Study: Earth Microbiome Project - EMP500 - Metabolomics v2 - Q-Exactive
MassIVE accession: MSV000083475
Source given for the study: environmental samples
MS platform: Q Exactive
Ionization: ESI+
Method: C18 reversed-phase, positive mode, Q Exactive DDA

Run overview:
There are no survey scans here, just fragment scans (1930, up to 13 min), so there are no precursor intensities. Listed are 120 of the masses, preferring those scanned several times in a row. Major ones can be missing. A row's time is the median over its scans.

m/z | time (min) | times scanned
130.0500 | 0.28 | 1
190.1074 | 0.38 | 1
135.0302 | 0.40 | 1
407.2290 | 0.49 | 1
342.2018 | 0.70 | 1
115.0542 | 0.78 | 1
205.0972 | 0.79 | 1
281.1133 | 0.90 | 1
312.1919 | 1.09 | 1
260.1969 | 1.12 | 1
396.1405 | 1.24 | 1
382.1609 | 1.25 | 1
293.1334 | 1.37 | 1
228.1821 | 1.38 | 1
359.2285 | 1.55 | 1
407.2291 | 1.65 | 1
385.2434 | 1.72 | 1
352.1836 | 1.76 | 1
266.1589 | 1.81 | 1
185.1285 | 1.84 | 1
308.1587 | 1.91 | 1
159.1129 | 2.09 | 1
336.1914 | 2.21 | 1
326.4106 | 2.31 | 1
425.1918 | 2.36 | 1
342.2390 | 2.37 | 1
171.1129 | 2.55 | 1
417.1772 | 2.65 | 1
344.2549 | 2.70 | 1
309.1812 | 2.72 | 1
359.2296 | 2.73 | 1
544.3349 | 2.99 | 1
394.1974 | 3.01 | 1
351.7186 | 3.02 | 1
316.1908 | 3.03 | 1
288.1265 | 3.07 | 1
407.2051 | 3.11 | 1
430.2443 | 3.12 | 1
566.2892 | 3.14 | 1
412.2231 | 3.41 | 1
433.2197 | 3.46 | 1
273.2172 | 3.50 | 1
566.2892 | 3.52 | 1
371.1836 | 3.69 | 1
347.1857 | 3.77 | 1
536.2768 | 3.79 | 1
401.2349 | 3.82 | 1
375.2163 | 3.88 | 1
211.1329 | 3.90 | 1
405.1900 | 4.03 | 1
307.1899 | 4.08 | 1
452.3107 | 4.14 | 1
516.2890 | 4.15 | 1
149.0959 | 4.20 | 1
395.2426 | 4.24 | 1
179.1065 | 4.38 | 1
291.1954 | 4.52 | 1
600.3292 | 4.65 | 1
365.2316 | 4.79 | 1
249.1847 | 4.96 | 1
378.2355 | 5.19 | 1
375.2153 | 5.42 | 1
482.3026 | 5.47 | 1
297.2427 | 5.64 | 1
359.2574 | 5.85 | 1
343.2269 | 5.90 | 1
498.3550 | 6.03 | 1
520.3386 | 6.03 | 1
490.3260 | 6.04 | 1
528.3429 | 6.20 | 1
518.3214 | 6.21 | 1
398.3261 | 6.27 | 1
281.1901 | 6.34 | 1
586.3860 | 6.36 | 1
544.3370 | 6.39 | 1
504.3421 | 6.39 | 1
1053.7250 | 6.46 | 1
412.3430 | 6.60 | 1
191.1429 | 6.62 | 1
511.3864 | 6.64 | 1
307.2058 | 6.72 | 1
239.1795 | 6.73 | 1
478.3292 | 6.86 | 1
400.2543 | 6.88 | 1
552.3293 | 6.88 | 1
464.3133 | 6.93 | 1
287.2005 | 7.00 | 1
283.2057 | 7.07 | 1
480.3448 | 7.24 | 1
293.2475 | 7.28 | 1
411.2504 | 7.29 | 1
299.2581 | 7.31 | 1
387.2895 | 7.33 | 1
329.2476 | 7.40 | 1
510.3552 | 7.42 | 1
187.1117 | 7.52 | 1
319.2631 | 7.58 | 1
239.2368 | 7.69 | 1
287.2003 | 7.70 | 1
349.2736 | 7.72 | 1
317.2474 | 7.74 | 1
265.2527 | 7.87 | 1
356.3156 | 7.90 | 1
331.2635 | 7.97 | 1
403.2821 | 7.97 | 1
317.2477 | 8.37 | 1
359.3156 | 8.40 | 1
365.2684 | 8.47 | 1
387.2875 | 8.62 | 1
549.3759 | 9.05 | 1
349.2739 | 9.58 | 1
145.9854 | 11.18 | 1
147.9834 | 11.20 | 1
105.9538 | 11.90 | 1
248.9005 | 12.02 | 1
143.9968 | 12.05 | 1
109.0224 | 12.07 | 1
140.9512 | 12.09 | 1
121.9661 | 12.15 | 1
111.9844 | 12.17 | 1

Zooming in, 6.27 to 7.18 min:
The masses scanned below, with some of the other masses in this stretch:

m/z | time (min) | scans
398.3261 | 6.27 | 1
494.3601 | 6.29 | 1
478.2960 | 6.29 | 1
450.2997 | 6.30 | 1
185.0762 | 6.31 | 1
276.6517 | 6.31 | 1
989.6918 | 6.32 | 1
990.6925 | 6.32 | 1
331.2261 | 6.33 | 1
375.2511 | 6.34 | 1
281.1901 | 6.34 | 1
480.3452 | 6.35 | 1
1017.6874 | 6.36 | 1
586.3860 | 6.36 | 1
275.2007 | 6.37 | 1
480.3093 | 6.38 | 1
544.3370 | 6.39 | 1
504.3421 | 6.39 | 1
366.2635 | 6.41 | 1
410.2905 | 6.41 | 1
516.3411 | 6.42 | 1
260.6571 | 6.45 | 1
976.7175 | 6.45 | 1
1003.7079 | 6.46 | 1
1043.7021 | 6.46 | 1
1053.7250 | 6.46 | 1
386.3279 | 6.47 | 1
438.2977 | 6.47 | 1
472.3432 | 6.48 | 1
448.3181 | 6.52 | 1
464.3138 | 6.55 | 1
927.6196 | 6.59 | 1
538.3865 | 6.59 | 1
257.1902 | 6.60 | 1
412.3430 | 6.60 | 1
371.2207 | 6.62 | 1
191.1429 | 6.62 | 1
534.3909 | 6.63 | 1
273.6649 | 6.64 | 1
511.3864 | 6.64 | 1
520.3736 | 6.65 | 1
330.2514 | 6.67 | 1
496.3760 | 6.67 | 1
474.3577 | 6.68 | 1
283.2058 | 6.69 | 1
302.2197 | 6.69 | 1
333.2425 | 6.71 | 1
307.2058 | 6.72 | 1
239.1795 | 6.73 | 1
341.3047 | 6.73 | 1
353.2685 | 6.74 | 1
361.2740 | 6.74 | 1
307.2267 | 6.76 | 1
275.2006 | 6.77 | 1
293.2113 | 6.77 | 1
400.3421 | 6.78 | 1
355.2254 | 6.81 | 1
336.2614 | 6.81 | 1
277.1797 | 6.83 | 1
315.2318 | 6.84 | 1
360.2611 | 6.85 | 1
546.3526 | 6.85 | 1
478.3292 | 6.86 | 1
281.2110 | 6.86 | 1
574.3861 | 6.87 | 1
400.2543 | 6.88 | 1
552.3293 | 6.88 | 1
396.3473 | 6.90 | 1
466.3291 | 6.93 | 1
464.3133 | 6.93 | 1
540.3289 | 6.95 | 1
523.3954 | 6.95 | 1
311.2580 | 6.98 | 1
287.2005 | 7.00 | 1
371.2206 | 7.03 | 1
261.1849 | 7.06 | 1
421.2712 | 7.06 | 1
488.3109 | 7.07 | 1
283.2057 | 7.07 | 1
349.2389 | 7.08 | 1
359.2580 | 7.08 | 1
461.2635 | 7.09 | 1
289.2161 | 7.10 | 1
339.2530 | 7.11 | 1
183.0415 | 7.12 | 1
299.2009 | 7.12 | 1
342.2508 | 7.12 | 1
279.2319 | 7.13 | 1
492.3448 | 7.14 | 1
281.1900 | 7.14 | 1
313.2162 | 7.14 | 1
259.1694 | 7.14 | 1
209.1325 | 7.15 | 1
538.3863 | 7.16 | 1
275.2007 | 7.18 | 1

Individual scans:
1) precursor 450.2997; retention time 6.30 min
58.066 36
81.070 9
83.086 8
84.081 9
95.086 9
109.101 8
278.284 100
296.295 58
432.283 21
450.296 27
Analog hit: LPE O-16:1 | [M+H]+ | delta +12.0000 | +C. Formula C22H44NO6P, [M+H]+. The scaffold is a hypothesis.
Assigned peaks:
m/z 81.070 C6H9+
m/z 83.086 C6H11+
m/z 84.081 C5H10N+
m/z 95.086 C7H11+
m/z 109.101 C8H13+
m/z 278.284 C19H36N+ loss of C3H9O6P
m/z 296.295 C19H38NO+ loss of C3H7O5P
m/z 450.296 C22H45NO6P+ (precursor)

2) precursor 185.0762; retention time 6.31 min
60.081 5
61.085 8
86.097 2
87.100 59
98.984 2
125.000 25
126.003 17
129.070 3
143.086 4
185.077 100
Ion formula C5H15NO4P+; adduct and structure open. What was isolated is the M+1 isotope of that ion.

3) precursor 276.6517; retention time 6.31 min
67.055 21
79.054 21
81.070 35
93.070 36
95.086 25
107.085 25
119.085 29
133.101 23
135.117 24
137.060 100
Low-mass fragments fit 67.055 C5H7+.

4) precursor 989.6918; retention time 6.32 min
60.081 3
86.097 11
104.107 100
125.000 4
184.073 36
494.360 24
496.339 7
Low-mass fragments fit 104.107 C5H14NO+, 86.097 C5H12N+. Commonly read as 104.107 (choline), though other structures fit.

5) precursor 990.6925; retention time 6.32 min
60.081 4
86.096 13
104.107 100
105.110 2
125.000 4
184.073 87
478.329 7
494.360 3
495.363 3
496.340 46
Low-mass fragments fit 104.107 C5H14NO+, 86.096 C5H12N+. Commonly read as 104.107 (choline), though other structures fit.

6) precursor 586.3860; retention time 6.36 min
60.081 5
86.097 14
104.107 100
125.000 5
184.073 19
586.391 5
A weak lead: LPC 23:4, C31H56NO7P, [M+H]+. Estimated probability 0.59.
Assigned peaks:
m/z 60.081 C3H10N+
m/z 86.097 C5H12N+
m/z 104.107 C5H14NO+
m/z 125.000 C2H6O4P+
m/z 184.073 C5H15NO4P+
m/z 586.391 C31H57NO7P+ (precursor)

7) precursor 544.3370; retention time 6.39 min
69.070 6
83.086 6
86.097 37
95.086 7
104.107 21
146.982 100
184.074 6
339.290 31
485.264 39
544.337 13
Lipid LPC 18:1 (C26H52NO7P, [M+Na]+); chains and positions are not fixed. Estimated probability 0.91.
Assigned peaks:
m/z 69.070 C5H9+
m/z 83.086 C6H11+
m/z 86.097 C5H12N+
m/z 95.086 C7H11+
m/z 104.107 C5H14NO+
m/z 146.982 C2H5NaO4P+
m/z 339.290 C21H39O3+
m/z 485.264 C23H43NaO7P+ loss of C3H9N
m/z 544.337 C26H52NNaO7P+ (precursor)

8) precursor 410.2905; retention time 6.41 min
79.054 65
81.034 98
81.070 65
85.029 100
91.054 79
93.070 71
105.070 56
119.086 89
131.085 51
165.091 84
Lipid: CAR 16:3;O (C23H39NO5, [M+H]+).
Assigned peaks:
m/z 79.054 C6H7+
m/z 81.034 C5H5O+
m/z 81.070 C6H9+
m/z 85.029 C4H5O2+
m/z 91.054 C7H7+
m/z 93.070 C7H9+
m/z 105.070 C8H9+
m/z 119.086 C9H11+
m/z 131.085 C10H11+
m/z 165.091 C10H13O2+

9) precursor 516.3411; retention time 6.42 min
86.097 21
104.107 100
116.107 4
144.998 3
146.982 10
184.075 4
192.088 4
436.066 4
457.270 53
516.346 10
Ion C25H52NNaO6P+, likely [M+Na]+ of C25H52NO6P; structure open. Estimated probability 0.98. Class: Glycerophospholipids.
Assigned peaks:
m/z 86.097 C5H12N+
m/z 104.107 C5H14NO+
m/z 146.982 C2H5NaO4P+
m/z 457.270 C22H43NaO6P+ loss of C3H9N
m/z 516.346 C25H52NNaO6P+ (precursor)

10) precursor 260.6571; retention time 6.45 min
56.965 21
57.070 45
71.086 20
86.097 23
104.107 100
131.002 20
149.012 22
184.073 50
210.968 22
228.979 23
Low-mass fragments fit 57.070 C4H9+.

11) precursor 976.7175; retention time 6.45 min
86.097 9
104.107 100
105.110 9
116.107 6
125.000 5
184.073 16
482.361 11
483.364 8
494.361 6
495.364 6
Low-mass fragments fit 116.107 C6H14NO+, 104.107 C5H14NO+, 86.097 C5H12N+. Commonly read as 104.107 (choline), though other structures fit.

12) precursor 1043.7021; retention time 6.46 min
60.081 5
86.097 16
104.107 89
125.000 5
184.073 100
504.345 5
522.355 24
Appears at about the same time as scan 7, and together they fit one molecule, C26H52NO7P, as [M+Na]+ there and [2M+H]+ here. That would make the ion C52H105N2O14P2+.
Assigned peaks:
m/z 60.081 C3H10N+
m/z 86.097 C5H12N+
m/z 104.107 C5H14NO+
m/z 125.000 C2H6O4P+
m/z 184.073 C5H15NO4P+
m/z 504.345 C26H51NO6P+

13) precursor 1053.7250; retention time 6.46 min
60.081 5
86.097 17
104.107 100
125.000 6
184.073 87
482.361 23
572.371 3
Low-mass fragments fit 104.107 C5H14NO+, 86.097 C5H12N+. Commonly read as 104.107 (choline), though other structures fit.

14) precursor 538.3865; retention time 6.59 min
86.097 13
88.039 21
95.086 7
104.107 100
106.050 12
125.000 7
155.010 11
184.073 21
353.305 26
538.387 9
Ion C27H57NO7P+, likely [M+H]+ of C27H56NO7P; structure open. Estimated probability 0.92. Class: Glycerophospholipids.
Assigned peaks:
m/z 86.097 C5H12N+
m/z 88.039 C3H6NO2+
m/z 95.086 C7H11+
m/z 104.107 C5H14NO+
m/z 106.050 C3H8NO3+
m/z 125.000 C2H6O4P+
m/z 155.010 C3H8O5P+
m/z 184.073 C5H15NO4P+
m/z 353.305 C22H41O3+
m/z 538.387 C27H57NO7P+ (precursor)

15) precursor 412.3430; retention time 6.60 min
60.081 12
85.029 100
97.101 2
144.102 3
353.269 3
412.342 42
Lipid: CAR 17:1 (C24H45NO4, [M+H]+).
Assigned peaks:
m/z 60.081 C3H10N+
m/z 85.029 C4H5O2+
m/z 412.342 C24H46NO4+ (precursor)

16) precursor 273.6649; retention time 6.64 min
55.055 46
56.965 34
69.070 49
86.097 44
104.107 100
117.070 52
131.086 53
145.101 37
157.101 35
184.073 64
Low-mass fragments fit 69.070 C5H9+, 55.055 C4H7+.

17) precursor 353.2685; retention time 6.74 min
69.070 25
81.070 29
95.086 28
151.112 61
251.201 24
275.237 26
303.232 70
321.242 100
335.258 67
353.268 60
Level 3: related to the [M+H]+ ion of Isomuronic acid, CC(=O)CCCCCCCCCCCCCC1OC(=O)C(C)=C1C(=O)O, with +H2 -O (-13.9793 Da). Ion C21H37O4+, neutral C21H36O4. The link is tentative.
Assigned peaks:
m/z 69.070 C5H9+
m/z 81.070 C6H9+
m/z 95.086 C7H11+
m/z 275.237 C19H31O+ loss of C2H6O3
m/z 303.232 C20H31O2+
m/z 321.242 C20H33O3+ loss of CH4O
m/z 335.258 C21H35O3+ loss of H2O
m/z 353.268 C21H37O4+ (precursor)

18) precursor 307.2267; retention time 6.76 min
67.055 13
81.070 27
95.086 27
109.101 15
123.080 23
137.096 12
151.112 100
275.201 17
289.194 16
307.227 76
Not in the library, but it fragments like FA 18:4 ethyl ester offset by +1.9793 = +O -CH2. So [M+H]+ of C19H30O3. Treat the relationship as a lead only.
Assigned peaks:
m/z 67.055 C5H7+
m/z 81.070 C6H9+
m/z 95.086 C7H11+
m/z 109.101 C8H13+ loss of C11H18O3
m/z 123.080 C8H11O+ loss of C11H20O2
m/z 137.096 C9H13O+ loss of C10H18O2
m/z 151.112 C10H15O+ loss of C9H16O2
m/z 307.227 C19H31O3+ (precursor)

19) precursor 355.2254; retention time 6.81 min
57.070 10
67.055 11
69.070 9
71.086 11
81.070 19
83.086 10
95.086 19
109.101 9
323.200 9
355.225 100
Tentative composition C21H32NaO3+. Estimated probability 0.76.
Assigned peaks:
m/z 57.070 C4H9+
m/z 67.055 C5H7+
m/z 69.070 C5H9+
m/z 71.086 C5H11+
m/z 81.070 C6H9+
m/z 83.086 C6H11+
m/z 95.086 C7H11+
m/z 109.101 C8H13+
m/z 355.225 C21H32NaO3+ (precursor)

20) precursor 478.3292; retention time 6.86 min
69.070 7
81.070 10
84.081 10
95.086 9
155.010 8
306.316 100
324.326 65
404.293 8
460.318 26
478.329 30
Lipid LPE O-19:2 (C24H48NO6P, [M+H]+); chains and positions are not fixed. Estimated probability 0.91.
Assigned peaks:
m/z 69.070 C5H9+
m/z 81.070 C6H9+
m/z 84.081 C5H10N+
m/z 95.086 C7H11+
m/z 155.010 C3H8O5P+
m/z 306.316 C21H40N+ loss of C3H9O6P
m/z 324.326 C21H42NO+ loss of C3H7O5P
m/z 404.293 C21H43NO4P+ loss of C3H6O2
m/z 460.318 C24H47NO5P+ loss of H2O
m/z 478.329 C24H49NO6P+ (precursor)

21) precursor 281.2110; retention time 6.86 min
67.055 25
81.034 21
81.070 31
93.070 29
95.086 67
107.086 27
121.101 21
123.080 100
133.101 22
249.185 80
A weak lead: FA 16:3;O methyl ester, C17H28O3, [M+H]+. Estimated probability 0.69.
Assigned peaks:
m/z 67.055 C5H7+
m/z 81.034 C5H5O+
m/z 81.070 C6H9+
m/z 93.070 C7H9+ loss of C10H20O3
m/z 95.086 C7H11+ loss of C10H18O3
m/z 107.086 C8H11+ loss of C9H18O3
m/z 121.101 C9H13+ loss of C8H16O3
m/z 123.080 C8H11O+ loss of C9H18O2
m/z 133.101 C10H13+ loss of C7H16O3
m/z 249.185 C16H25O2+ loss of CH4O

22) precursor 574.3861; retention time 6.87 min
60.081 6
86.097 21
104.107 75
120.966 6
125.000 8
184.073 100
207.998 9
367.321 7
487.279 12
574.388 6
Level 3: LPC 22:3 | C30H56NO7P | [M+H]+.
Assigned peaks:
m/z 60.081 C3H10N+
m/z 86.097 C5H12N+
m/z 104.107 C5H14NO+
m/z 125.000 C2H6O4P+
m/z 184.073 C5H15NO4P+
m/z 367.321 C23H43O3+
m/z 574.388 C30H57NO7P+ (precursor)

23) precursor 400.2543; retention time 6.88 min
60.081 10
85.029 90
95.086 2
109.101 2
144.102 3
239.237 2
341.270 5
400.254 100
Tentative formulas, best first: C17H38NO9+ 0.78. Low-mass fragments fit 85.029 C4H5O2+, 60.081 C3H10N+. Commonly read as 85.029 (the acylcarnitine marker), though other structures fit.

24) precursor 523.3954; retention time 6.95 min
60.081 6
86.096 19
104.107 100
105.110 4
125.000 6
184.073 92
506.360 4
Probably LPC O-19:1, C27H56NO6P, as [M+H]+. What was isolated is the M+1 isotope of that ion. Estimated probability 0.87.

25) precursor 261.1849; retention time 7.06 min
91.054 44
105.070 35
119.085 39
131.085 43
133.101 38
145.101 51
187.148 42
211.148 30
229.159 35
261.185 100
Ion formula C17H25O2+; adduct and structure open. Estimated probability 1.00.
Assigned peaks:
m/z 91.054 C7H7+ loss of C10H18O2
m/z 105.070 C8H9+ loss of C9H16O2
m/z 119.085 C9H11+ loss of C8H14O2
m/z 131.085 C10H11+ loss of C7H14O2
m/z 133.101 C10H13+ loss of C7H12O2
m/z 145.101 C11H13+ loss of C6H12O2
m/z 187.148 C14H19+ loss of C3H6O2
m/z 211.148 C16H19+
m/z 229.159 C16H21O+ loss of CH4O
m/z 261.185 C17H25O2+ (precursor)

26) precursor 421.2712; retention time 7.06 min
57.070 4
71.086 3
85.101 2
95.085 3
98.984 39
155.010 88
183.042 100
Tentative composition C21H42O6P+. Estimated probability 0.58.
Assigned peaks:
m/z 98.984 H4O4P+
m/z 155.010 C3H8O5P+
m/z 183.042 C5H12O5P+

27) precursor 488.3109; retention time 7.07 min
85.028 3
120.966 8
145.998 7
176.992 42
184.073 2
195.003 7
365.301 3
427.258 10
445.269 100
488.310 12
Probably LPE O-18:1, C23H48NO6P, as [M+Na]+. Estimated probability 0.72.
Assigned peaks:
m/z 145.998 C2H6NNaO3P+
m/z 176.992 C3H7NaO5P+
m/z 195.003 C3H9NaO6P+
m/z 427.258 C21H41NaO5P+ loss of C2H7NO
m/z 445.269 C21H43NaO6P+ loss of C2H5N
m/z 488.310 C23H48NNaO6P+ (precursor)

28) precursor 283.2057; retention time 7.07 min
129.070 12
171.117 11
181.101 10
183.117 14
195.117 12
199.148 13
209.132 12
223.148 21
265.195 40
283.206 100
Ion formula C20H27O+; adduct and structure open. Estimated probability 1.00.
Assigned peaks:
m/z 129.070 C10H9+ loss of C10H18O
m/z 171.117 C13H15+ loss of C7H12O
m/z 181.101 C14H13+ loss of C6H14O
m/z 183.117 C14H15+ loss of C6H12O
m/z 195.117 C15H15+ loss of C5H12O
m/z 199.148 C15H19+ loss of C5H8O
m/z 209.132 C16H17+ loss of C4H10O
m/z 223.148 C17H19+ loss of C3H8O
m/z 265.195 C20H25+ loss of H2O
m/z 283.206 C20H27O+ (precursor)

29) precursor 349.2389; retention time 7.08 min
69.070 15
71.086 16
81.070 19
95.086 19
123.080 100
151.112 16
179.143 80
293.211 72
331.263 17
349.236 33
Low-mass fragments fit 151.112 C10H15O+, 123.080 C8H11O+, 95.086 C7H11+, 81.070 C6H9+, 71.086 C5H11+, 69.070 C5H9+.

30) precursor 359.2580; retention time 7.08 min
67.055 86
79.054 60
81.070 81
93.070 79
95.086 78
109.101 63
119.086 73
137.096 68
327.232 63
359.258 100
Ion formula C23H35O3+; adduct and structure open. Estimated probability 1.00.
Assigned peaks:
m/z 67.055 C5H7+
m/z 79.054 C6H7+
m/z 81.070 C6H9+
m/z 93.070 C7H9+
m/z 95.086 C7H11+
m/z 109.101 C8H13+
m/z 119.086 C9H11+
m/z 137.096 C9H13O+
m/z 327.232 C22H31O2+ loss of CH4O
m/z 359.258 C23H35O3+ (precursor)

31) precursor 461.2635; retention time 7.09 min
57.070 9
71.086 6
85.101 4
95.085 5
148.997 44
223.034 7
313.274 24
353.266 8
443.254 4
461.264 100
[M+Na]+ of C21H43O7P; a weak lead is CCCCCCCCCCCCCCCC(=O)OCC(O)COP(=O)(O)OCC or something close to it. Estimated probability 0.52. Class: Glycerophospholipids.
Assigned peaks:
m/z 57.070 C4H9+
m/z 71.086 C5H11+
m/z 85.101 C6H13+
m/z 95.085 C7H11+
m/z 148.997 C2H7NaO4P+
m/z 223.034 C5H13NaO6P+
m/z 313.274 C19H37O3+ loss of C2H6NaO4P
m/z 353.266 C19H38NaO4+ loss of C2H5O3P
m/z 443.254 C21H41NaO6P+ loss of H2O
m/z 461.264 C21H43NaO7P+ (precursor)

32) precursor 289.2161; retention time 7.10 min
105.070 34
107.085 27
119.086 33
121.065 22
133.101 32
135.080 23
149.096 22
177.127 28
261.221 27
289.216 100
Ion formula C19H29O2+; adduct and structure open. Estimated probability 1.00.
Assigned peaks:
m/z 105.070 C8H9+ loss of C11H20O2
m/z 107.085 C8H11+ loss of C11H18O2
m/z 119.086 C9H11+ loss of C10H18O2
m/z 121.065 C8H9O+ loss of C11H20O
m/z 133.101 C10H13+ loss of C9H16O2
m/z 135.080 C9H11O+ loss of C10H18O
m/z 149.096 C10H13O+ loss of C9H16O
m/z 177.127 C12H17O+ loss of C7H12O
m/z 261.221 C18H29O+ loss of CO
m/z 289.216 C19H29O2+ (precursor)

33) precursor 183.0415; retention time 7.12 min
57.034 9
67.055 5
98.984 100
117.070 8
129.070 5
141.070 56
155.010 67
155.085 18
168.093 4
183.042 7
Ion C5H12O5P+, likely [M+H]+ of C5H11O5P; structure open. This scan alone may not settle the call. Estimated probability 0.79.
Assigned peaks:
m/z 57.034 C3H5O+ loss of C2H7O4P
m/z 67.055 C5H7+
m/z 98.984 H4O4P+ loss of C5H8O
m/z 155.010 C3H8O5P+ loss of C2H4
m/z 183.042 C5H12O5P+ (precursor)
Possible structures for C5H11O5P [M+H]+ (probability):
ethyl oxiran-2-ylmethyl hydrogen phosphate, CCOP(=O)(O)OCC1CO1, p=0.16
CCOP1(=O)OCC(CO)O1 (in silico), p=0.08
none of these, p=0.76

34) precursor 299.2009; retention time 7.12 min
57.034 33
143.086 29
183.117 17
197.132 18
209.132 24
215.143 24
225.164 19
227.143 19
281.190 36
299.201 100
Ion formula C20H27O2+; adduct and structure open. Estimated probability 1.00.
Assigned peaks:
m/z 57.034 C3H5O+
m/z 143.086 C11H11+ loss of C9H16O2
m/z 183.117 C14H15+ loss of C6H12O2
m/z 197.132 C15H17+ loss of C5H10O2
m/z 209.132 C16H17+ loss of C4H10O2
m/z 215.143 C15H19O+ loss of C5H8O
m/z 225.164 C17H21+ loss of C3H6O2
m/z 227.143 C16H19O+ loss of C4H8O
m/z 281.190 C20H25O+ loss of H2O
m/z 299.201 C20H27O2+ (precursor)

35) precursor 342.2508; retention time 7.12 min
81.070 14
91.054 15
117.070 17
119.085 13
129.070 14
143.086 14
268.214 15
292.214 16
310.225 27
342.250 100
Ion formula C23H33O2+; adduct and structure open. What was isolated is the M+1 isotope of that ion. Estimated probability 0.97.

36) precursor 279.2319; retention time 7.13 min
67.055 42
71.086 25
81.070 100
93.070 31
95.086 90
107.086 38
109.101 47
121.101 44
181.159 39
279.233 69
Ion formula C18H31O2+; adduct and structure open. Estimated probability 1.00. Class: Fatty Acyls.
Assigned peaks:
m/z 67.055 C5H7+
m/z 71.086 C5H11+
m/z 81.070 C6H9+ loss of C12H22O2
m/z 93.070 C7H9+ loss of C11H22O2
m/z 95.086 C7H11+ loss of C11H20O2
m/z 107.086 C8H11+ loss of C10H20O2
m/z 109.101 C8H13+ loss of C10H18O2
m/z 121.101 C9H13+ loss of C9H18O2
m/z 181.159 C12H21O+ loss of C6H10O
m/z 279.233 C18H31O2+ (precursor)

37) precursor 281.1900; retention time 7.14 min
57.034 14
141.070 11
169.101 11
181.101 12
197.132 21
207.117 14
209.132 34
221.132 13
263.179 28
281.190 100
Ion formula C20H25O+; adduct and structure open. Estimated probability 0.99.
Assigned peaks:
m/z 57.034 C3H5O+
m/z 141.070 C11H9+ loss of C9H16O
m/z 169.101 C13H13+ loss of C7H12O
m/z 181.101 C14H13+ loss of C6H12O
m/z 197.132 C15H17+ loss of C5H8O
m/z 207.117 C16H15+ loss of C4H10O
m/z 209.132 C16H17+ loss of C4H8O
m/z 221.132 C17H17+ loss of C3H8O
m/z 263.179 C20H23+ loss of H2O
m/z 281.190 C20H25O+ (precursor)

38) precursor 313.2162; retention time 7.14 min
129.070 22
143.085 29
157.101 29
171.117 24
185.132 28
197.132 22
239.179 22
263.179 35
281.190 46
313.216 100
Ion formula C21H29O2+; adduct and structure open. Estimated probability 1.00.
Assigned peaks:
m/z 129.070 C10H9+ loss of C11H20O2
m/z 143.085 C11H11+ loss of C10H18O2
m/z 157.101 C12H13+ loss of C9H16O2
m/z 171.117 C13H15+ loss of C8H14O2
m/z 185.132 C14H17+ loss of C7H12O2
m/z 197.132 C15H17+ loss of C6H12O2
m/z 239.179 C18H23+ loss of C3H6O2
m/z 263.179 C20H23+
m/z 281.190 C20H25O+ loss of CH4O
m/z 313.216 C21H29O2+ (precursor)

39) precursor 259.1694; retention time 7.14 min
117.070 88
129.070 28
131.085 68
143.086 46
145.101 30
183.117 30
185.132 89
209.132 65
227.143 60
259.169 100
Ion formula C17H23O2+; adduct and structure open. Estimated probability 1.00.
Assigned peaks:
m/z 117.070 C9H9+ loss of C8H14O2
m/z 129.070 C10H9+ loss of C7H14O2
m/z 131.085 C10H11+ loss of C7H12O2
m/z 143.086 C11H11+ loss of C6H12O2
m/z 145.101 C11H13+ loss of C6H10O2
m/z 183.117 C14H15+ loss of C3H8O2
m/z 185.132 C14H17+ loss of C3H6O2
m/z 209.132 C16H17+
m/z 227.143 C16H19O+ loss of CH4O
m/z 259.169 C17H23O2+ (precursor)

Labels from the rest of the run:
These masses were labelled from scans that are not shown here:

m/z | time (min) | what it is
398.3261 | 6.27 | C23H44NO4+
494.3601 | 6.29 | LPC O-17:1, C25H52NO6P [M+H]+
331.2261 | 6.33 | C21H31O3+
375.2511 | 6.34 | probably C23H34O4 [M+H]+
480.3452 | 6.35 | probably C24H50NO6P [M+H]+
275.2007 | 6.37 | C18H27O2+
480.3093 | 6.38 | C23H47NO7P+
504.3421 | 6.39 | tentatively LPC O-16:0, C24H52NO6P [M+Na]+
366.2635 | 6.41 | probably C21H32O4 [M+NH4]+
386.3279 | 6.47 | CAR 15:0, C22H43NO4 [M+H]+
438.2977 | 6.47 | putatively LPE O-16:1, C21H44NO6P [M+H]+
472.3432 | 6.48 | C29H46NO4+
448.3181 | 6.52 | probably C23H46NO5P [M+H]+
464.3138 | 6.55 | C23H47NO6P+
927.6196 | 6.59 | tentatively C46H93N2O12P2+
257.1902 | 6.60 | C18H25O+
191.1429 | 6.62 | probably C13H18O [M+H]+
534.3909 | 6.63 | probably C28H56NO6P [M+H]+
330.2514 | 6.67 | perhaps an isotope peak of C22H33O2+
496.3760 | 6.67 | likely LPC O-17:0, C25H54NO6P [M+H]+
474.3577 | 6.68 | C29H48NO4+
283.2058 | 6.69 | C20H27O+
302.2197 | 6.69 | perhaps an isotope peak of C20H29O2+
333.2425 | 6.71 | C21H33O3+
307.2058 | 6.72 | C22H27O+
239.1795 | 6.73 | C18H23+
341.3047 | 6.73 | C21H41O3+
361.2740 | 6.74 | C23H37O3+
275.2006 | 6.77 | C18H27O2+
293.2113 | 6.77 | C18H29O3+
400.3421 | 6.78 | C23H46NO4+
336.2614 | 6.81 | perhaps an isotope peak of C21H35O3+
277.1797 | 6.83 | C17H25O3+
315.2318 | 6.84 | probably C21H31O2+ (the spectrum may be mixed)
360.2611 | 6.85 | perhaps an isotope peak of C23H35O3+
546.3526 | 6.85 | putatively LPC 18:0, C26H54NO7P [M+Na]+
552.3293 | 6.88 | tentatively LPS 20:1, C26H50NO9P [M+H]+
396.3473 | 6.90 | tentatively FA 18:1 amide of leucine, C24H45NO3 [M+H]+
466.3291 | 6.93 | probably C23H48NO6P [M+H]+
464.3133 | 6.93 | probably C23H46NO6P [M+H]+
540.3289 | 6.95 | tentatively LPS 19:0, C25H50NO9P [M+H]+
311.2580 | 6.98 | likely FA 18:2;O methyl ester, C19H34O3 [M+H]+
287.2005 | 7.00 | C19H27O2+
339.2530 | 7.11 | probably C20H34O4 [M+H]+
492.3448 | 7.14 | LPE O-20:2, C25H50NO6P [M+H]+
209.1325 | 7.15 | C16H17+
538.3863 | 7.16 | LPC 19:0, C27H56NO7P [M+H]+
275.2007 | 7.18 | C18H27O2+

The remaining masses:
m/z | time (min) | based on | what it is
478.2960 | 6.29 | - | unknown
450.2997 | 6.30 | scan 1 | probably C22H44NO6P [M+H]+
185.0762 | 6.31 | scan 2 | perhaps an isotope peak of C5H15NO4P+
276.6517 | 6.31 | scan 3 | unknown
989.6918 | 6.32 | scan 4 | unknown
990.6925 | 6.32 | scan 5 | unknown
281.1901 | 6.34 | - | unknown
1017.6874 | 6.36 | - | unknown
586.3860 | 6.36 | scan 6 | tentatively LPC 23:4, C31H56NO7P [M+H]+
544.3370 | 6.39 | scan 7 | LPC 18:1, C26H52NO7P [M+Na]+
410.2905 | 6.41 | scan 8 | CAR 16:3;O, C23H39NO5 [M+H]+
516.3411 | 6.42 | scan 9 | probably C25H52NO6P [M+Na]+
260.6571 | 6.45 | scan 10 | unknown
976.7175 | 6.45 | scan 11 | unknown
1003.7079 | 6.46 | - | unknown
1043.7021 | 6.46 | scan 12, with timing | probably [2M+H]+ of the molecule that gives 544.3370 (LPC 18:1)
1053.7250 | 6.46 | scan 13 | unknown
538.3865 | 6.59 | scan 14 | probably C27H56NO7P [M+H]+
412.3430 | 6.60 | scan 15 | CAR 17:1, C24H45NO4 [M+H]+
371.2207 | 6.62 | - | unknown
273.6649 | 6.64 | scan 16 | unknown
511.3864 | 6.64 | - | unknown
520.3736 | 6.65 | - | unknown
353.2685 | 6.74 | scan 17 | probably C21H36O4 [M+H]+
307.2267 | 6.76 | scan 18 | probably C19H30O3 [M+H]+
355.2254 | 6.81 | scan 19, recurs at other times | tentatively C21H32NaO3+ (perhaps background, or a peak's tail)
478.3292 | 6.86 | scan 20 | LPE O-19:2, C24H48NO6P [M+H]+
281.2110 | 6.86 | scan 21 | tentatively FA 16:3;O methyl ester, C17H28O3 [M+H]+
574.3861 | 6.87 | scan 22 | LPC 22:3, C30H56NO7P [M+H]+
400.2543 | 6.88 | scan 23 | unknown
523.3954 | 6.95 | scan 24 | perhaps an isotope peak of C27H57NO6P+
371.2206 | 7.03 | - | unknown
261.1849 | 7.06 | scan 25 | C17H25O2+
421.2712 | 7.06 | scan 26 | tentatively C21H42O6P+
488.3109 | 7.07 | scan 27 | likely LPE O-18:1, C23H48NO6P [M+Na]+
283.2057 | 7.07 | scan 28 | C20H27O+
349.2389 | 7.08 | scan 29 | unknown
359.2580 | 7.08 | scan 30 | C23H35O3+
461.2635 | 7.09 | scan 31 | tentatively CCCCCCCCCCCCCCCC(=O)OCC(O)COP(=O)(O)OCC or an isomer, C21H43O7P [M+Na]+
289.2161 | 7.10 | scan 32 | C19H29O2+
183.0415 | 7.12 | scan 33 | probably C5H11O5P [M+H]+
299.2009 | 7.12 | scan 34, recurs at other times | C20H27O2+ (perhaps background, or a peak's tail)
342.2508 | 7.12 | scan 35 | perhaps an isotope peak of C23H33O2+
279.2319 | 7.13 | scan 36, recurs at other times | C18H31O2+ (perhaps background, or a peak's tail)
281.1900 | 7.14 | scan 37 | C20H25O+
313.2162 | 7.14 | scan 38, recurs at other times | C21H29O2+ (perhaps background, or a peak's tail)
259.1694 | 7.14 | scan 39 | C17H23O2+

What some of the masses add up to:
- At 6.39 min, 2 masses probably come from one molecule, LPC 18:1 (C26H52NO7P): 544.3370 [M+Na]+ and 1043.7021 [2M+H]+.